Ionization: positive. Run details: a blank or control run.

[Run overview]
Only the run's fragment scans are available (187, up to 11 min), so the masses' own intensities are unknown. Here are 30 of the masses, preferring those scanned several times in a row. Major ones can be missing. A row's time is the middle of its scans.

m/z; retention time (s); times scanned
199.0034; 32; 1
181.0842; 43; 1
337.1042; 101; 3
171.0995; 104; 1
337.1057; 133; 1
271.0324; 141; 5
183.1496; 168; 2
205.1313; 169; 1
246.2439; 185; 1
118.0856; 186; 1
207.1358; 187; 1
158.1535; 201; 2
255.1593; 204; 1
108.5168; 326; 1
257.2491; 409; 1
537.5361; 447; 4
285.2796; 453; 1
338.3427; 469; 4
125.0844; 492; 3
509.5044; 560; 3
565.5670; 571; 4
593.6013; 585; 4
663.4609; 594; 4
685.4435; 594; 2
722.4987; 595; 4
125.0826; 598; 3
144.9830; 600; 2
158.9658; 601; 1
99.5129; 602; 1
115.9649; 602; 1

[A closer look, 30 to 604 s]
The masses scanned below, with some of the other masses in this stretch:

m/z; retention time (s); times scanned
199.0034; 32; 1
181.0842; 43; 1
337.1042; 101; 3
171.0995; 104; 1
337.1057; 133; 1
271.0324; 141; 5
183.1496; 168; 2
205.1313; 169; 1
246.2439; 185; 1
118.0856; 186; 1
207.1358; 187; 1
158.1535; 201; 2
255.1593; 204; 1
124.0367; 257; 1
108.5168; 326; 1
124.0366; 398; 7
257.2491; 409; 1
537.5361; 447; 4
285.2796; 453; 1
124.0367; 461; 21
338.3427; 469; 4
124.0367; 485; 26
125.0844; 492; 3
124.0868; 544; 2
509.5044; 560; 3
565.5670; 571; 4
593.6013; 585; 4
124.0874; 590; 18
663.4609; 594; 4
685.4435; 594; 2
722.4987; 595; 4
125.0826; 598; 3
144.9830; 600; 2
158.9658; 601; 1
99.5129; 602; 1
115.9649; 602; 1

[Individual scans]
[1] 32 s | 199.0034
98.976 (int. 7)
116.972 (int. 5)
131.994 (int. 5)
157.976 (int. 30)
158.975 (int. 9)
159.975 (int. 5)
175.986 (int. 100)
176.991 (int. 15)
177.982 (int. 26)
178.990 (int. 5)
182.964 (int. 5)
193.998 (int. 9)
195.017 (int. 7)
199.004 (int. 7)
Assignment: Likely inorganic or metal-containing ion.

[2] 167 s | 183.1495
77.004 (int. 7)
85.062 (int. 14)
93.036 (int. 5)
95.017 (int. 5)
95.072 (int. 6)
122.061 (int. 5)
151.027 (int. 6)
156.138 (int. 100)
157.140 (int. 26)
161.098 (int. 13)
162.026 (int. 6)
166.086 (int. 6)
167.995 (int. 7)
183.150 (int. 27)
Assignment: C10H19N2O+; most likely C10H18N2O as [M+H]+. No structure assigned. A better scan would help confirm this.
Peak assignments:
  156.138 = C9H18NO+
  183.150 = C10H19N2O+ (precursor)

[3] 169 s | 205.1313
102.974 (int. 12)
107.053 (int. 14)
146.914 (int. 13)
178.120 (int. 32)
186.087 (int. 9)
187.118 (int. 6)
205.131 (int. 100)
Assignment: Elutes with scan 2, and together they fit one molecule, C10H18N2O, as [M+H]+ there and [M+Na]+ here. The ion is then C10H18N2NaO+.

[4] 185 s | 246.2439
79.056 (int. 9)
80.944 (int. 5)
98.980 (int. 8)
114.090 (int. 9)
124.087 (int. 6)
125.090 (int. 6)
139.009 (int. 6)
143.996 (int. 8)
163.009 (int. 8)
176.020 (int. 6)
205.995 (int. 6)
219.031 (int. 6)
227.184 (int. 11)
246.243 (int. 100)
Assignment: Composition C14H32NO2+; not identified further. A better scan would help confirm this.

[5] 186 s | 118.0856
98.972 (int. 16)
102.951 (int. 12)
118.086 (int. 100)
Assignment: Best ion formula, uncertain: C5H12NO2+. A better scan would help confirm this.

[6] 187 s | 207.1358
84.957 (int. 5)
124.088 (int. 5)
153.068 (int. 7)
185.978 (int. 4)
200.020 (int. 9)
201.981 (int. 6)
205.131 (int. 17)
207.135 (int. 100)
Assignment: Composition C11H20NaO2+; not identified further. Another ion of the same compound would help confirm this.

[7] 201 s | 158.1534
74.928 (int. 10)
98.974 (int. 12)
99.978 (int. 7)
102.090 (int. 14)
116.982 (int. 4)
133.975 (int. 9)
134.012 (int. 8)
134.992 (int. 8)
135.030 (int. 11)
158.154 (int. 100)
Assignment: Composition C9H20NO+; not identified further. A better scan would help confirm this.

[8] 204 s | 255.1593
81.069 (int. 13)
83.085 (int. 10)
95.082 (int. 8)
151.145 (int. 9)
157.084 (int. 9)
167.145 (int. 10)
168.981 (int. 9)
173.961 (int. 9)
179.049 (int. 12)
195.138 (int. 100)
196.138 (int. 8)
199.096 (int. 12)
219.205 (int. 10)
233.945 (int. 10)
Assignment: Best ion formula, uncertain: C14H23O4+.
Peak assignments:
  81.069 = C6H9+
  83.085 = C6H11+
  195.138 = C12H19O2+
  199.096 = C10H15O4+

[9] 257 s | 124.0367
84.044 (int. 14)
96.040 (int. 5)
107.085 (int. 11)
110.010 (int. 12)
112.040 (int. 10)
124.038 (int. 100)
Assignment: Best ion formula, uncertain: C4H7NNaO2+.

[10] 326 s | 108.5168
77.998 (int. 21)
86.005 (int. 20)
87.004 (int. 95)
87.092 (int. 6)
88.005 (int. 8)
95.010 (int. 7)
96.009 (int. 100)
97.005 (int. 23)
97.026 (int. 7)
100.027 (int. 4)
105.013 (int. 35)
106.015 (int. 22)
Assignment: No confident match or formula.

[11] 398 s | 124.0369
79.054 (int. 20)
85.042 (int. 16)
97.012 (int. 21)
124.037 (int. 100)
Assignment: Best ion formula, uncertain: C4H7NNaO2+. A better scan would help confirm this.

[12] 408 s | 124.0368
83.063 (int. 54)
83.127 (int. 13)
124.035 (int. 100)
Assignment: Best ion formula, uncertain: C4H7NNaO2+. A better scan would help confirm this.

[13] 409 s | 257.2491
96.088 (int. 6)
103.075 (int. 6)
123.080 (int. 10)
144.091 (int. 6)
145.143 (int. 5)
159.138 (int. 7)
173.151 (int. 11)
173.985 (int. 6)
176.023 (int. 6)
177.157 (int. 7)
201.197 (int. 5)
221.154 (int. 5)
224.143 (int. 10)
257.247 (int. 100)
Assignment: Composition C16H33O2+; not identified further. A better scan would help confirm this.

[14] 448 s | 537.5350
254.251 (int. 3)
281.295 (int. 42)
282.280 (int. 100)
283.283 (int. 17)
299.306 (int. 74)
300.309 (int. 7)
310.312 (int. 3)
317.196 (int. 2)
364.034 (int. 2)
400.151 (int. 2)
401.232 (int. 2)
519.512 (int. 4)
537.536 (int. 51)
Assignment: Tentatively N-[2-(hexadecanoylamino)ethyl]hexadecanamide, CCCCCCCCCCCCCCCC(=O)NCCNC(=O)CCCCCCCCCCCCCCC or a related isomer (C34H68N2O2, [M+H]+). Likely class: Fatty Acyls. A better scan would help confirm this.
Peak assignments:
  281.295 = C18H37N2+
  282.280 = C18H36NO+
  299.306 = C18H39N2O+
  537.536 = C34H69N2O2+ (precursor)

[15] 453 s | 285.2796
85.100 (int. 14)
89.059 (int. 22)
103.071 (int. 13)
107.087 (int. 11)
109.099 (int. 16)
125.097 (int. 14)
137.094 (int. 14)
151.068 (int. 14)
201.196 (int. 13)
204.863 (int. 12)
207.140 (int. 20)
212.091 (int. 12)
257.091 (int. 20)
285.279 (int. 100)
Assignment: Best ion formula, uncertain: C18H37O2+.

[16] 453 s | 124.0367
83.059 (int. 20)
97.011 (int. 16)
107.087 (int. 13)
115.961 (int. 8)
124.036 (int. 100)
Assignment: Best ion formula, uncertain: C4H7NNaO2+. A better scan would help confirm this.

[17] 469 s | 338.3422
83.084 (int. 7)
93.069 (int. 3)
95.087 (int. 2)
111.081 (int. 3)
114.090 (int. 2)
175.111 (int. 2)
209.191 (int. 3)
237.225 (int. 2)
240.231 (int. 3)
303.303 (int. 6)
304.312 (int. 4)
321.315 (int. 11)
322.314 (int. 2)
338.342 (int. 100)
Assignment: Likely the lipid FA 22:1 amide (C22H43NO, [M+H]+).
Peak assignments:
  83.084 = C6H11+
  95.087 = C7H11+
  111.081 = C7H11O+
  209.191 = C14H25O+
  240.231 = C15H30NO+
  303.303 = C22H39+
  321.315 = C22H41O+
  338.342 = C22H44NO+ (precursor)

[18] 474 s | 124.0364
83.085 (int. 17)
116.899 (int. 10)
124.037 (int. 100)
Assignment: Best ion formula, uncertain: C4H7NNaO2+. A better scan would help confirm this.

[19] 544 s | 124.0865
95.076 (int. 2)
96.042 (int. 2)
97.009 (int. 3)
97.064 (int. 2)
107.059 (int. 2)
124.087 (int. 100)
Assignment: Best ion formula, uncertain: C6H10N3+.

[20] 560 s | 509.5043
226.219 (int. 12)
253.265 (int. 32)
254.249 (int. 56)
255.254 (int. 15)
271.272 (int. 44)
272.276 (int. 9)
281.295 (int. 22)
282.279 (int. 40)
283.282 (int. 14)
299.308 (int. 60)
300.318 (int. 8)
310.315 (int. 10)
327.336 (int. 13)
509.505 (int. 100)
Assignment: Composition C32H65N2O2+; not identified further. A better scan would help confirm this.

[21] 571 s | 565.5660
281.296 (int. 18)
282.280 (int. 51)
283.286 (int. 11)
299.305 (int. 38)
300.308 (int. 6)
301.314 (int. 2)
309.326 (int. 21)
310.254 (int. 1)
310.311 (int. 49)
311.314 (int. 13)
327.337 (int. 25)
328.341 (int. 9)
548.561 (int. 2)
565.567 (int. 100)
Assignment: [M+H]+ of C36H72N2O2; probably N-[2-(hexadecanoylamino)ethyl]octadecanamide, CCCCCCCCCCCCCCCCCC(=O)NCCNC(=O)CCCCCCCCCCCCCCC or a near isomer.
Peak assignments:
  281.296 = C18H37N2+
  282.280 = C18H36NO+
  299.305 = C18H39N2O+
  309.326 = C20H41N2+
  310.311 = C20H40NO+
  327.337 = C20H43N2O+
  565.567 = C36H73N2O2+ (precursor)

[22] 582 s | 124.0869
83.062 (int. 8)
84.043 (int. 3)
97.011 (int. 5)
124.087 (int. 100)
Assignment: Best ion formula, uncertain: C6H10N3+.

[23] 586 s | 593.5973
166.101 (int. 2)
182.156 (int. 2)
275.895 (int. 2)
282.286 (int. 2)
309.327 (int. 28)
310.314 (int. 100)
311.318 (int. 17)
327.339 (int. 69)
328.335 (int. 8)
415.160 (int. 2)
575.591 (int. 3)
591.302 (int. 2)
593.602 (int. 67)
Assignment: Composition C38H77N2O2+; not identified further.

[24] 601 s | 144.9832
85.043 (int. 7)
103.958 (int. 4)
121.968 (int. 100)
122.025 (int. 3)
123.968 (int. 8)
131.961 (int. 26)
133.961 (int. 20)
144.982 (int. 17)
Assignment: Best ion formula, uncertain: C5H2N2NaS+. This spectrum alone may not be enough to confirm it. Much of the strong signal is not assigned to this ion.

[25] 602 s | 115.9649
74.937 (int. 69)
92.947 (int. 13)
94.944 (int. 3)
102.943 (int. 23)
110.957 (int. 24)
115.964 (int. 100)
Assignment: Likely inorganic or metal-containing ion.

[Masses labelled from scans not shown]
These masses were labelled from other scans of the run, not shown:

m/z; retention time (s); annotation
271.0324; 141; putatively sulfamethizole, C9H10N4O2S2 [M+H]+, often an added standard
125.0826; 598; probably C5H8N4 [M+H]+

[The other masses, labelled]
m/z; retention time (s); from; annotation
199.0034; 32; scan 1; probably an inorganic or metal-containing ion
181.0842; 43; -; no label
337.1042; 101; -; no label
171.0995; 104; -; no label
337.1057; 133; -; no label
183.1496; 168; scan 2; probably C10H18N2O [M+H]+
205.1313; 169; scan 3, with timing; probably [M+Na]+ of the molecule that gives 183.1496 (C10H18N2O)
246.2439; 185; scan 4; probably C14H32NO2+
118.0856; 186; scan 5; tentatively C5H12NO2+
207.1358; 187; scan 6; probably C11H20NaO2+
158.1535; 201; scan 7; probably C9H20NO+
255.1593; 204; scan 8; tentatively C14H23O4+
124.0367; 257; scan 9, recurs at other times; tentatively C4H7NNaO2+ (perhaps background, or a peak's tail)
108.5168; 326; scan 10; no label
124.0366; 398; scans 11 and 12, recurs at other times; tentatively C4H7NNaO2+ (perhaps background, or a peak's tail)
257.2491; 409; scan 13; probably C16H33O2+
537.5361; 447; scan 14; tentatively N-[2-(hexadecanoylamino)ethyl]hexadecanamide or an isomer, C34H68N2O2 [M+H]+, usually a lab contaminant
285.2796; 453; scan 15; tentatively C18H37O2+
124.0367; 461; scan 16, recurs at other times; tentatively C4H7NNaO2+ (perhaps background, or a peak's tail)
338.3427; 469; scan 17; likely FA 22:1 amide, C22H43NO [M+H]+, usually a lab contaminant
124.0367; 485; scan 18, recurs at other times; tentatively C4H7NNaO2+ (perhaps background, or a peak's tail)
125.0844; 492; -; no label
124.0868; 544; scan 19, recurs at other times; tentatively C6H10N3+ (perhaps background, or a peak's tail)
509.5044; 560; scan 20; probably C32H65N2O2+
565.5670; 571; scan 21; likely N-[2-(hexadecanoylamino)ethyl]octadecanamide or an isomer, C36H72N2O2 [M+H]+, usually a lab contaminant
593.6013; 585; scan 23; probably C38H77N2O2+
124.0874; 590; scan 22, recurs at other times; tentatively C6H10N3+ (perhaps background, or a peak's tail)
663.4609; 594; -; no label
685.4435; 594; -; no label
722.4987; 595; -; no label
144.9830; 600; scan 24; tentatively C5H2N2NaS+ (the spectrum may be mixed)
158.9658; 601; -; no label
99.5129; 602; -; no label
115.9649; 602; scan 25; probably an inorganic or metal-containing ion

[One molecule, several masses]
- At 168 s, 2 masses probably come from one molecule, C10H18N2O: 183.1496 [M+H]+ and 205.1313 [M+Na]+.